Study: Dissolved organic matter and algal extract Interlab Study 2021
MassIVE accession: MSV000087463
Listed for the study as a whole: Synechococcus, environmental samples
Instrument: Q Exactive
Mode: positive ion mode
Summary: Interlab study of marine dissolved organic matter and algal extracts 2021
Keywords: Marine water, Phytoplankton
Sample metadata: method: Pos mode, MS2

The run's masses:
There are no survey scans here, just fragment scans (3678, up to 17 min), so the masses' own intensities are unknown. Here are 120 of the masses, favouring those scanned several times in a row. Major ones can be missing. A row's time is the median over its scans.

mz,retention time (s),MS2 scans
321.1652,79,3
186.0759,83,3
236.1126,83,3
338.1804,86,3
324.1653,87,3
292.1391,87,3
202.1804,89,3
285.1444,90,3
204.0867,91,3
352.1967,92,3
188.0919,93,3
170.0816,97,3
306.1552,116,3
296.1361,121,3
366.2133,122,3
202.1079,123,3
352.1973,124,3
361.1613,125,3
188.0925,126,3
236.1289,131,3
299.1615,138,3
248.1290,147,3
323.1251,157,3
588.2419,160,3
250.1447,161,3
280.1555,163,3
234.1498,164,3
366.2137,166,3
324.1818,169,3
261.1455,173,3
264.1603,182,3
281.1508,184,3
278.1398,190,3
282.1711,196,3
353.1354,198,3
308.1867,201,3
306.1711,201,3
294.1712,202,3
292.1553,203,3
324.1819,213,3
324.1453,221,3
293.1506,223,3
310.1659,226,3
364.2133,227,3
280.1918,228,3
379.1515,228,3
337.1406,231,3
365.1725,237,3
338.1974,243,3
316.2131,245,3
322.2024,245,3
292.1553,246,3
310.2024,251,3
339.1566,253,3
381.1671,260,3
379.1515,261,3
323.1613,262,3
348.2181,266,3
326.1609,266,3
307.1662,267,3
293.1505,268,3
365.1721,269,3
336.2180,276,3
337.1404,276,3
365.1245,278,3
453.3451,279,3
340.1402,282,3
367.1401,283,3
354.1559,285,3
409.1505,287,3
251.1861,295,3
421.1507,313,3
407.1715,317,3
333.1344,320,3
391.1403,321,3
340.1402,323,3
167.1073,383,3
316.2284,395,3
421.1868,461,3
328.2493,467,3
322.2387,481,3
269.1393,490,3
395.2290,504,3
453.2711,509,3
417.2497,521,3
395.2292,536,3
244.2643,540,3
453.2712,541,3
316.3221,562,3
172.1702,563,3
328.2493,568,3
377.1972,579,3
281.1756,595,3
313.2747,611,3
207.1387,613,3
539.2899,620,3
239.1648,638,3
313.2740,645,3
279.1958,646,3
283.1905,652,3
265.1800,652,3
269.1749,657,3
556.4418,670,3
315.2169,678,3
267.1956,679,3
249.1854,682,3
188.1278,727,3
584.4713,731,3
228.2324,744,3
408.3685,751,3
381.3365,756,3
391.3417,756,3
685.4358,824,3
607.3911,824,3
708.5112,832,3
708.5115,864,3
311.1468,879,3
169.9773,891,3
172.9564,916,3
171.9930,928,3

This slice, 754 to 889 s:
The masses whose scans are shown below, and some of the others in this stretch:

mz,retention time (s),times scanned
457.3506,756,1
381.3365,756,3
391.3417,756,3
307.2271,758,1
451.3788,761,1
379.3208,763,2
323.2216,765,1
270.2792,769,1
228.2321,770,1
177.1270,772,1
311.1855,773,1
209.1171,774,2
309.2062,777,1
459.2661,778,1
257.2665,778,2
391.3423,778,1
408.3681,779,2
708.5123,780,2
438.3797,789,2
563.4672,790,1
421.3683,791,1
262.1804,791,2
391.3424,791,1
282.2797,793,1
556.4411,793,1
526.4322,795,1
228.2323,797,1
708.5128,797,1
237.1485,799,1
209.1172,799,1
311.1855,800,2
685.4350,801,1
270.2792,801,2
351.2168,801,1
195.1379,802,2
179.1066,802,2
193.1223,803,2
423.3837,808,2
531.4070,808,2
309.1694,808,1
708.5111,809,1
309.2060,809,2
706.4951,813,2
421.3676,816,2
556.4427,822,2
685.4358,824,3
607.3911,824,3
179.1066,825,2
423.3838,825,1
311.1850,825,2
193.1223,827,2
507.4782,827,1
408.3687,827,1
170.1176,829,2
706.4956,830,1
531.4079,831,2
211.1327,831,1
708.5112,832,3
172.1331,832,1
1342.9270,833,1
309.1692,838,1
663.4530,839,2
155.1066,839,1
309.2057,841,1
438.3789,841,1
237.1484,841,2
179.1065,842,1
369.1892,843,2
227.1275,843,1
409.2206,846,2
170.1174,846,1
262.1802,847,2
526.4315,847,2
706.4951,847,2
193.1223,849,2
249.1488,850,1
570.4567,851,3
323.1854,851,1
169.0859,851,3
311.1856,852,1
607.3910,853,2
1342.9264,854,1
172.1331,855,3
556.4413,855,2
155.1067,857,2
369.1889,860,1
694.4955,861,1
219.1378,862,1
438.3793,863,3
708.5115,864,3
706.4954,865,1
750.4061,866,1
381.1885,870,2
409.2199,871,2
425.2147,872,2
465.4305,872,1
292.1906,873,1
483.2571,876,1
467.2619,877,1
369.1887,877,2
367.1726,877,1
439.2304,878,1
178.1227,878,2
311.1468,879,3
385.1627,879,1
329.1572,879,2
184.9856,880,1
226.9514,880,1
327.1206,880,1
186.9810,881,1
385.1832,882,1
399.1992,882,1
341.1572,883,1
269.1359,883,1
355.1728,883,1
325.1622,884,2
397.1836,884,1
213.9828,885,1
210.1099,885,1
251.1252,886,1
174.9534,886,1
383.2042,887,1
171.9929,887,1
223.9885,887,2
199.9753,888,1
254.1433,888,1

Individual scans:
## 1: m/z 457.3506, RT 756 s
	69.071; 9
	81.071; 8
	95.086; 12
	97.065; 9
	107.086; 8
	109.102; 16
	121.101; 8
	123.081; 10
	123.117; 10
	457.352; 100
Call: Ion formula probably C24H50NaO6+. This ion alone may not settle the call. Confidence 0.68.

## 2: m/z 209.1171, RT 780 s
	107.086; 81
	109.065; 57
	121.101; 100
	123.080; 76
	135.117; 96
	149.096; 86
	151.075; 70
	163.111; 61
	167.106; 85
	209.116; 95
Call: Neutral losses: C2H2O to 167.106, CH2O2 to 163.111, C2H4O2 to 149.096, C2H2O3 to 135.117. Low-mass fragments fit 107.086 C8H11+.

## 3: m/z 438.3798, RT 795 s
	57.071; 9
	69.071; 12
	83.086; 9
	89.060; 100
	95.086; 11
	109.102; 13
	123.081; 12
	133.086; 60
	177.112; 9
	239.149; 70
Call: Likely formula C23H48O6 ([M+NH4]+, ion C23H52NO6+). Confidence 0.90.

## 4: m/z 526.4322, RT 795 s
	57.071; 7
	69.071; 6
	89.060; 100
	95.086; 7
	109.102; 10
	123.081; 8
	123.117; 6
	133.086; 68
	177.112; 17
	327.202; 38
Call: Likely formula C27H56O8 ([M+NH4]+, ion C27H60NO8+). Confidence 0.94. Class: Organooxygen compounds.
Possible structures for C27H56O8 [M+NH4]+ (probability):
0.19 CCCCCCCCCCCCCOCCOCCOCCOCCOCCOCCOCCO
0.10 CCCCCCCCCCCC(C)OCCOCCOCCOCCOCCOCCOCCO (in silico)
0.71 none of these

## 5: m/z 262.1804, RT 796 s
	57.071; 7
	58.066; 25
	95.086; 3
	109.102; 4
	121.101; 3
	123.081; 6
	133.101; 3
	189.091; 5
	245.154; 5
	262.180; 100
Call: Composition C16H24NO2+; not identified further. Confidence 0.94.

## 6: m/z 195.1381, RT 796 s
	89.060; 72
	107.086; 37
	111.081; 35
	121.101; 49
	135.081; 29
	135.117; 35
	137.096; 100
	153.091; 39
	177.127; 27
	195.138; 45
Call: Composition C12H19O2+; not identified further. Confidence 1.00.

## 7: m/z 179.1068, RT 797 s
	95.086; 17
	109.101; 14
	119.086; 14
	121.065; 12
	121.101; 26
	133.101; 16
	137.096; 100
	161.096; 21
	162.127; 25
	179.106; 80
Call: Composition C11H15O2+; not identified further. Confidence 1.00. Class: Organooxygen compounds.

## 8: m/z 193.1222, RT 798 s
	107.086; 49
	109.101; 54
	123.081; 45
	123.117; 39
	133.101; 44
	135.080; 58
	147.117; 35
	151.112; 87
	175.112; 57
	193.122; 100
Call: Composition C12H17O2+; not identified further. Confidence 1.00.

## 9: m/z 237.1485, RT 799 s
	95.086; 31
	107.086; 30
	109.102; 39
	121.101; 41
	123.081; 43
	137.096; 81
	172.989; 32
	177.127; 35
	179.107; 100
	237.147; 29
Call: Composition C14H21O3+; not identified further. Confidence 1.00.
Possible structures for C14H20O3 [M+H]+ (probability):
0.19 CC(=O)C=C(C)C12OOC(C=C1C)CC2(C)C
0.05 CC(=O)C=C(C)C12OC1(C)C1OC1CC2(C)C
0.76 none of these

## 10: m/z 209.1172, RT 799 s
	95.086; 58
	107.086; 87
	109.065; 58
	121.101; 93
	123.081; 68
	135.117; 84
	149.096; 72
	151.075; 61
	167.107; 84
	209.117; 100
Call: Composition C12H17O3+; not identified further. Confidence 1.00.

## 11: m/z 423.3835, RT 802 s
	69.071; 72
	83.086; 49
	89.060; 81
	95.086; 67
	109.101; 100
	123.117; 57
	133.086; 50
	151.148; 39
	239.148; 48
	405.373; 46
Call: Likely formula C27H50O3 ([M+H]+, ion C27H51O3+). Confidence 0.90.

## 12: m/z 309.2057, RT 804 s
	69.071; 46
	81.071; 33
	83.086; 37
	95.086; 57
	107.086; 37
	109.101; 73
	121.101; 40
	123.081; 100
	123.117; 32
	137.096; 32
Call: Composition C18H29O4+; not identified further. Confidence 0.99.

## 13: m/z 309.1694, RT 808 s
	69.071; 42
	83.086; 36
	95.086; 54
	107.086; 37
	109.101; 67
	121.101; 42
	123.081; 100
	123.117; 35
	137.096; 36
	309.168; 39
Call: Low-mass fragments fit 109.101 C8H13+, 107.086 C8H11+, 95.086 C7H11+, 83.086 C6H11+, 69.071 C5H9+. Tentative formulas, best first: C17H25O5+, score 0.52. If right, neutral C17H24O5, [M+H]+. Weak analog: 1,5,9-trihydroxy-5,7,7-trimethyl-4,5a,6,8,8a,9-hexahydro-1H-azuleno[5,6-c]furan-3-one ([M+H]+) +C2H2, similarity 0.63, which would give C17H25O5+.

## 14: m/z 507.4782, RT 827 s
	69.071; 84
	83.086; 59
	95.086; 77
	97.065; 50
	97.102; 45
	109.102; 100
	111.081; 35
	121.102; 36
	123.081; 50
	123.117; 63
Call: Ion formula probably C33H63O3+. This scan alone may not settle the call. Confidence 0.76.

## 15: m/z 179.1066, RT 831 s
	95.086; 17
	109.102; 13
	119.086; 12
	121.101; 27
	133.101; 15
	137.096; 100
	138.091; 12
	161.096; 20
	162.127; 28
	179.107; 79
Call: Composition C11H15O2+; not identified further. Confidence 1.00.

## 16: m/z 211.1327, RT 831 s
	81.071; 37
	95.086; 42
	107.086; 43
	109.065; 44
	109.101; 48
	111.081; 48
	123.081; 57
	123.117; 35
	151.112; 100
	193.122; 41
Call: Composition C12H19O3+; not identified further. Confidence 1.00.

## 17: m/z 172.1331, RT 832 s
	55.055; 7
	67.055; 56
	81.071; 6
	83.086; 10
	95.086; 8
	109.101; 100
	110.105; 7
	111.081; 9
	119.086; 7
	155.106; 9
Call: Composition C9H18NO2+; not identified further. Confidence 1.00.

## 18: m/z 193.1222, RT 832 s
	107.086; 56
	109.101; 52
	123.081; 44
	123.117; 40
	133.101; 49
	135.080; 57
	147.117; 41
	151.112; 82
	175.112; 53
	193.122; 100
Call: Composition C12H17O2+; not identified further. Confidence 1.00.

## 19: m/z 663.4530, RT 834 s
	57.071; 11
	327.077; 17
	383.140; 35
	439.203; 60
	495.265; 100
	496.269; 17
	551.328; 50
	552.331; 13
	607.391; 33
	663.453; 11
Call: Putatively Tris(2,4-di-tert-butylphenyl)phosphate (C42H63O4P, [M+H]+): CC(C)(C)c1ccc(OP(=O)(Oc2ccc(C(C)(C)C)cc2C(C)(C)C)Oc2ccc(C(C)(C)C)cc2C(C)(C)C)c(C(C)(C)C)c1

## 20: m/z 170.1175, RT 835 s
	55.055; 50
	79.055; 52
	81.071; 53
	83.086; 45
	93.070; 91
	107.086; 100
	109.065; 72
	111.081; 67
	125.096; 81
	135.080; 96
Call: Composition C9H16NO2+; not identified further. Confidence 1.00.

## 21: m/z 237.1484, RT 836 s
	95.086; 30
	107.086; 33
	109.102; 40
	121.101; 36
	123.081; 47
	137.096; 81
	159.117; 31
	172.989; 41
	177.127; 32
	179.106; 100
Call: Likely formula C14H20O3 ([M+H]+, ion C14H21O3+). Confidence 0.92.

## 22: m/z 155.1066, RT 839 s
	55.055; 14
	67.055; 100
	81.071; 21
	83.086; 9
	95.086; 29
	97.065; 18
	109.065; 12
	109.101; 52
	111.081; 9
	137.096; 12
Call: Likely formula C9H14O2 ([M+H]+, ion C9H15O2+). Confidence 0.81.
Possible structures for C9H14O2 [M+H]+ (probability):
0.21 5-pent-1-enyloxolan-2-one, CCCC=CC1CCC(=O)O1
0.79 none of these

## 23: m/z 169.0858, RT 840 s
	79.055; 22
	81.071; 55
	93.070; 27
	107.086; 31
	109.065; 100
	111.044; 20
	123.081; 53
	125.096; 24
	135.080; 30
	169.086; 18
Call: Composition C9H13O3+; not identified further. Confidence 0.99.

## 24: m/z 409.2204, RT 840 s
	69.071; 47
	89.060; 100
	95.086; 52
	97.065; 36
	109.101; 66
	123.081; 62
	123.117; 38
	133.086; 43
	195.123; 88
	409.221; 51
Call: Likely formula C20H34O7 ([M+Na]+, ion C20H34NaO7+). Confidence 0.88.

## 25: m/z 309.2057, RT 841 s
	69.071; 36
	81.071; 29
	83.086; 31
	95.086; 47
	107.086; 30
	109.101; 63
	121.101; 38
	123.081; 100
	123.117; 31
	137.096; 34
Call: Composition C18H29O4+; not identified further. Confidence 0.98.

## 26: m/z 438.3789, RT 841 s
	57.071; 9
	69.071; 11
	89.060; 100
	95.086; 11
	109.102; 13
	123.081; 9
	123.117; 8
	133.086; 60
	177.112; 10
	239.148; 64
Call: Likely formula C23H48O6 ([M+NH4]+, ion C23H52NO6+). Confidence 0.90. Class: Organooxygen compounds.

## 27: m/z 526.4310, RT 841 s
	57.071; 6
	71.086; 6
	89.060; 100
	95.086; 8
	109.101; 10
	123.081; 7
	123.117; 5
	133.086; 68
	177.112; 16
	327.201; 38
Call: Likely formula C27H56O8 ([M+NH4]+, ion C27H60NO8+). Confidence 0.94.
Possible structures for C27H56O8 [M+NH4]+ (probability):
0.19 CCCCCCCCCCCCCOCCOCCOCCOCCOCCOCCOCCO
0.10 CCCCCCCCCCCC(C)OCCOCCOCCOCCOCCOCCOCCO (in silico)
0.71 none of these

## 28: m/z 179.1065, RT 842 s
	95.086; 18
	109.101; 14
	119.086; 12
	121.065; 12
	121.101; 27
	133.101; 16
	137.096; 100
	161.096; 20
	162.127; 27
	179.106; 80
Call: Composition C11H15O2+; not identified further. Confidence 1.00. Class: Organooxygen compounds.

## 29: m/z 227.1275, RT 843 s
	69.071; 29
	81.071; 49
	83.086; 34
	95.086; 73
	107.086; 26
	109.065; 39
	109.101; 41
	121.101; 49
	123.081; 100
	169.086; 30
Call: Likely formula C12H18O4 ([M+H]+, ion C12H19O4+). Confidence 0.93.

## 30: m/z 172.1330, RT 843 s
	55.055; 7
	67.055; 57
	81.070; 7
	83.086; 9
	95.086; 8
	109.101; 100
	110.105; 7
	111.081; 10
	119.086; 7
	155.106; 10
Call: Composition C9H18NO2+; not identified further. Confidence 1.00.

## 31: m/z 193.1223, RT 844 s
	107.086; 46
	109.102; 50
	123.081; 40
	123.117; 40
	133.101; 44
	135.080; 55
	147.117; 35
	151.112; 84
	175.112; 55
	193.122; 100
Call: Composition C12H17O2+; not identified further. Confidence 1.00.

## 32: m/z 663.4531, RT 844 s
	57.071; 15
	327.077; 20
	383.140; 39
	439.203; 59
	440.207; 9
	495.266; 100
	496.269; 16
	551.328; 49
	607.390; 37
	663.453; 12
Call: Putatively Tris(2,4-di-tert-butylphenyl)phosphate (C42H63O4P, [M+H]+): CC(C)(C)c1ccc(OP(=O)(Oc2ccc(C(C)(C)C)cc2C(C)(C)C)Oc2ccc(C(C)(C)C)cc2C(C)(C)C)c(C(C)(C)C)c1

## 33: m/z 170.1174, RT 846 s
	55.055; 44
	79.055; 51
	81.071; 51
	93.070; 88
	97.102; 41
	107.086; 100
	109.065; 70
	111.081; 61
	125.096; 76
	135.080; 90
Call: Composition C9H16NO2+; not identified further. Confidence 1.00.

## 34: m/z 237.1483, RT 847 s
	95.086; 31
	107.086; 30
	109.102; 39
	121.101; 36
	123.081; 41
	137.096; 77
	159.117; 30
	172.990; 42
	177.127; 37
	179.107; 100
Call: Likely formula C14H20O3 ([M+H]+, ion C14H21O3+). Confidence 0.92.

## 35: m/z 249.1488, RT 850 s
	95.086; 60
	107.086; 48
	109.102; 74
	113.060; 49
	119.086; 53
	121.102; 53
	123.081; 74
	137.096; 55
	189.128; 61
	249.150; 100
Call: Likely formula C15H20O3 ([M+H]+, ion C15H21O3+). Confidence 0.83.

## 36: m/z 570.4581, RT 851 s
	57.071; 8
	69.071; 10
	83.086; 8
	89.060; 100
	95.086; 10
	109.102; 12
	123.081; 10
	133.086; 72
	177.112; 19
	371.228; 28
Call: Likely formula C29H60O9 ([M+NH4]+, ion C29H64NO9+). Confidence 0.91. Class: Organooxygen compounds.
Possible structures for C29H60O9 [M+NH4]+ (probability):
0.26 CCCCCCCCCCCC(C)OCCOCCOCCOCCOCCOCCOCCOCCO
0.14 CCCCCCCCCCCCCOCCOCCOCCOCCOCCOCCOCCOCCO
0.04 CCCCCCCCCCC(CC)OCCOCCOCCOCCOCCOCCOCCOCCO (in silico)
0.03 CCCCCCC(CCCCCC)OCCOCCOCCOCCOCCOCCOCCOCCO (in silico)
0.53 none of these

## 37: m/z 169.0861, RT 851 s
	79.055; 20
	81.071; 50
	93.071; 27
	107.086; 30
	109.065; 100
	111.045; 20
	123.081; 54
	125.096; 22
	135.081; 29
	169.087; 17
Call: Composition C9H13O3+; not identified further. Confidence 0.99.

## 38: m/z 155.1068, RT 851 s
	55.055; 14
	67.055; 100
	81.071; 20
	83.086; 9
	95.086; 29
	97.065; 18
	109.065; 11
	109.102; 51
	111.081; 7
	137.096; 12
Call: Likely formula C9H14O2 ([M+H]+, ion C9H15O2+). Confidence 0.81.
Possible structures for C9H14O2 [M+H]+ (probability):
0.21 5-pent-1-enyloxolan-2-one, CCCC=CC1CCC(=O)O1
0.79 none of these

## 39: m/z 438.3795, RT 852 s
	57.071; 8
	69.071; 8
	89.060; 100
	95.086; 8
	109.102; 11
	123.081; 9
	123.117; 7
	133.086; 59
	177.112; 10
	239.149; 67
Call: Likely formula C23H48O6 ([M+NH4]+, ion C23H52NO6+). Confidence 0.91. Class: Organooxygen compounds.

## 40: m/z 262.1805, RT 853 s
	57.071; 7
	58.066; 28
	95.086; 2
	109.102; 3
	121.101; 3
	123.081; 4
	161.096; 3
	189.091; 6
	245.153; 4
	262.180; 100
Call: Composition C16H24NO2+; not identified further. Confidence 0.98.

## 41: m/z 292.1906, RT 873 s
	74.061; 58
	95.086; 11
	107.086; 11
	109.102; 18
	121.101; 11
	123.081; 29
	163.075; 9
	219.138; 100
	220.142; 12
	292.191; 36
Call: Composition C17H26NO3+; not identified further. Confidence 0.98.

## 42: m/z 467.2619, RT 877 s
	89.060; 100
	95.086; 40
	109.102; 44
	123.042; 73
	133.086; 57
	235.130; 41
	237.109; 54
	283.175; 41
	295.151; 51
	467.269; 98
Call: Low-mass fragments fit 109.102 C8H13+, 95.086 C7H11+, 89.060 C4H9O2+.

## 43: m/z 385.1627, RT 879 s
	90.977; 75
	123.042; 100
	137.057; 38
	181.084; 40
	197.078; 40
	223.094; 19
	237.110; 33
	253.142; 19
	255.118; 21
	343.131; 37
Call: Not annotated.

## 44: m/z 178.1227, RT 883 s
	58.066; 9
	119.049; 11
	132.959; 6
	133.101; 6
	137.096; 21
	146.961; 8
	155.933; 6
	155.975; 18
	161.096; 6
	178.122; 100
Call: Composition C11H16NO+; not identified further. Confidence 0.91.

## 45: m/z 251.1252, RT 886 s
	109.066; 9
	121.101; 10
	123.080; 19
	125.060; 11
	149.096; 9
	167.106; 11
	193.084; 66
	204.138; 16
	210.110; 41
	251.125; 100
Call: Ion formula probably C12H20NaO4+. Confidence 0.67.

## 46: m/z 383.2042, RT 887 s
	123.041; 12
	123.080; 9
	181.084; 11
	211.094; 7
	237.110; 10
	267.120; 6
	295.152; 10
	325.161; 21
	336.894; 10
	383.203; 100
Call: Likely formula C18H32O7 ([M+Na]+, ion C18H32NaO7+). Confidence 0.91.

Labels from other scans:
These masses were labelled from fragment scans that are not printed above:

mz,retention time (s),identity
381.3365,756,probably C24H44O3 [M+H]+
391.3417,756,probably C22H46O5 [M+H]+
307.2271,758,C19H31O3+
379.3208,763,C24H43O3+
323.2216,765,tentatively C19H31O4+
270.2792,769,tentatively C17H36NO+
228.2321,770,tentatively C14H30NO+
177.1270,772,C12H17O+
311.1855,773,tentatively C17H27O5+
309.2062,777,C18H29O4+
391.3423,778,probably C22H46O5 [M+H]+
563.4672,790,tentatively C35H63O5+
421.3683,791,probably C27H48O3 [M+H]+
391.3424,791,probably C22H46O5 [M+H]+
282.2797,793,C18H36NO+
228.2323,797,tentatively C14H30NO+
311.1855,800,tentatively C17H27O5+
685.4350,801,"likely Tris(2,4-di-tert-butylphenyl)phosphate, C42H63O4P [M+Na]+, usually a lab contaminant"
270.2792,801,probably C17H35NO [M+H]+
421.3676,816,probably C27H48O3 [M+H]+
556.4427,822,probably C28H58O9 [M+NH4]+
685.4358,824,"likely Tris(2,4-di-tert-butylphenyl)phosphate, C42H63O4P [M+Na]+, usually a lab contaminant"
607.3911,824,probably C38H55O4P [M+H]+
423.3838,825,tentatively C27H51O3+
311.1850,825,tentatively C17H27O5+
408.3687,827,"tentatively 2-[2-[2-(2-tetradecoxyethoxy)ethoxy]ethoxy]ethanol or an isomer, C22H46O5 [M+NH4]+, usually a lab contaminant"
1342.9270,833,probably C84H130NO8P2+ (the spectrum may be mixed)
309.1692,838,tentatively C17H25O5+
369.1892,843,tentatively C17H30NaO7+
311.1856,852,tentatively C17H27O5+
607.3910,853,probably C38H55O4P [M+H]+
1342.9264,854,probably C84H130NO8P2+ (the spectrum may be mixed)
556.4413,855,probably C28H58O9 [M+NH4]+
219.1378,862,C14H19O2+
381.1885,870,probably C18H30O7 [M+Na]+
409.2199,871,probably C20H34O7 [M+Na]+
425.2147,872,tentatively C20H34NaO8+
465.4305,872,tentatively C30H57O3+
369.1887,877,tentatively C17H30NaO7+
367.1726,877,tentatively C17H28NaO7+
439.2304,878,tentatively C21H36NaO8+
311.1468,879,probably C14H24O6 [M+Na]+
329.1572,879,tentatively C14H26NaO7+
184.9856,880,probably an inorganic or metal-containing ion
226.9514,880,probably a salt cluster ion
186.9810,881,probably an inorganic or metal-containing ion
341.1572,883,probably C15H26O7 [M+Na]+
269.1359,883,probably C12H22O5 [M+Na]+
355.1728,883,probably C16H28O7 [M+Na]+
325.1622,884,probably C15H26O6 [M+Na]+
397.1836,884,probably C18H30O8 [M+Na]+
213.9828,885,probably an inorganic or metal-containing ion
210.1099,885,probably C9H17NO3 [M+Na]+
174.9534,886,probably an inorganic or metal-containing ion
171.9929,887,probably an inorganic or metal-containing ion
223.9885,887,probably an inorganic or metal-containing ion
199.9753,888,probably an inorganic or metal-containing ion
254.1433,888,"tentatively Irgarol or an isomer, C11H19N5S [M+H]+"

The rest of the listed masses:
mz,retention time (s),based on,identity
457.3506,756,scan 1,tentatively C24H50NaO6+
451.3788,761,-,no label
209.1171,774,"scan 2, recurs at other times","no label (perhaps background, or a peak's tail)"
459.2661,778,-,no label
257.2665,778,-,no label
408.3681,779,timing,probably [M+NH4]+ of the molecule that gives 391.3423 (C22H46O5)
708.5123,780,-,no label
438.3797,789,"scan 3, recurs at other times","probably C23H48O6 [M+NH4]+ (perhaps background, or a peak's tail)"
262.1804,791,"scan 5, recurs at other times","C16H24NO2+ (perhaps background, or a peak's tail)"
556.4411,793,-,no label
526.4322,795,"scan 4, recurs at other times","probably C27H56O8 [M+NH4]+ (perhaps background, or a peak's tail)"
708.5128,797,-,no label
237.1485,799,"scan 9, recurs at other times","C14H21O3+ (perhaps background, or a peak's tail)"
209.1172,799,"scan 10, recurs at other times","C12H17O3+ (perhaps background, or a peak's tail)"
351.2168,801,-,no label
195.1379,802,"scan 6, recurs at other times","C12H19O2+ (perhaps background, or a peak's tail)"
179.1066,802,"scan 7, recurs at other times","C11H15O2+ (perhaps background, or a peak's tail)"
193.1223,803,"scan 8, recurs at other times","C12H17O2+ (perhaps background, or a peak's tail)"
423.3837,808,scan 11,probably C27H50O3 [M+H]+
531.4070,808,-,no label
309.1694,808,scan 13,no label
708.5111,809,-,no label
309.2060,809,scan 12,C18H29O4+
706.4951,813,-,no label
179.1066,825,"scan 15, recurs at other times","C11H15O2+ (perhaps background, or a peak's tail)"
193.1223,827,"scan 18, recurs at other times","C12H17O2+ (perhaps background, or a peak's tail)"
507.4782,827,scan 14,tentatively C33H63O3+
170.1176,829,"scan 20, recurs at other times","C9H16NO2+ (perhaps background, or a peak's tail)"
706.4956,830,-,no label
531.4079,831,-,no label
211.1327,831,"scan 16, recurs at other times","C12H19O3+ (perhaps background, or a peak's tail)"
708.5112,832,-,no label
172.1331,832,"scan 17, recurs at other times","C9H18NO2+ (perhaps background, or a peak's tail)"
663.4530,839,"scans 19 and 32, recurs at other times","putatively Tris(2,4-di-tert-butylphenyl)phosphate, C42H63O4P [M+H]+, usually a lab contaminant (perhaps background, or a peak's tail)"
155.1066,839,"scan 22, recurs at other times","probably C9H14O2 [M+H]+ (perhaps background, or a peak's tail)"
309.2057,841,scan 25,C18H29O4+
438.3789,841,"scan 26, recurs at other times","probably C23H48O6 [M+NH4]+ (perhaps background, or a peak's tail)"
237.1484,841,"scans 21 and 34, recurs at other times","probably C14H20O3 [M+H]+ (perhaps background, or a peak's tail)"
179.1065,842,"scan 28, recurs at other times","C11H15O2+ (perhaps background, or a peak's tail)"
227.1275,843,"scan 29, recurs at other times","probably C12H18O4 [M+H]+ (perhaps background, or a peak's tail)"
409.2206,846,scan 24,probably C20H34O7 [M+Na]+
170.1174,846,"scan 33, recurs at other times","C9H16NO2+ (perhaps background, or a peak's tail)"
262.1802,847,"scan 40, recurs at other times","C16H24NO2+ (perhaps background, or a peak's tail)"
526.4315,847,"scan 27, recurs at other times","probably C27H56O8 [M+NH4]+ (perhaps background, or a peak's tail)"
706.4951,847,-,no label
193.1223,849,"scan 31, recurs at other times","C12H17O2+ (perhaps background, or a peak's tail)"
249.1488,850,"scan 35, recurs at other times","probably C15H20O3 [M+H]+ (perhaps background, or a peak's tail)"
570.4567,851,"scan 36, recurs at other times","probably C29H60O9 [M+NH4]+ (perhaps background, or a peak's tail)"
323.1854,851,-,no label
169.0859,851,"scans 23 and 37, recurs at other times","C9H13O3+ (perhaps background, or a peak's tail)"
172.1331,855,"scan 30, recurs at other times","C9H18NO2+ (perhaps background, or a peak's tail)"
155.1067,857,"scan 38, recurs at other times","probably C9H14O2 [M+H]+ (perhaps background, or a peak's tail)"
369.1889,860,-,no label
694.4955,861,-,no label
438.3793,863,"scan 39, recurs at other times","probably C23H48O6 [M+NH4]+ (perhaps background, or a peak's tail)"
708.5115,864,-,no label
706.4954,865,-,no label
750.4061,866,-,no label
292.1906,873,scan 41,C17H26NO3+
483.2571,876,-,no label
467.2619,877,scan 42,no label
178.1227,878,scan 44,C11H16NO+
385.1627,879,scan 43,no label
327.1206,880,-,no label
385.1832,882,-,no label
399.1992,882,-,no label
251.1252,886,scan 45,tentatively C12H20NaO4+
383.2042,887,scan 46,probably C18H32O7 [M+Na]+

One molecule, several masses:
- At 778 s, 2 masses probably come from one molecule, C22H46O5: 391.3423 [M+H]+ and 408.3681 [M+NH4]+.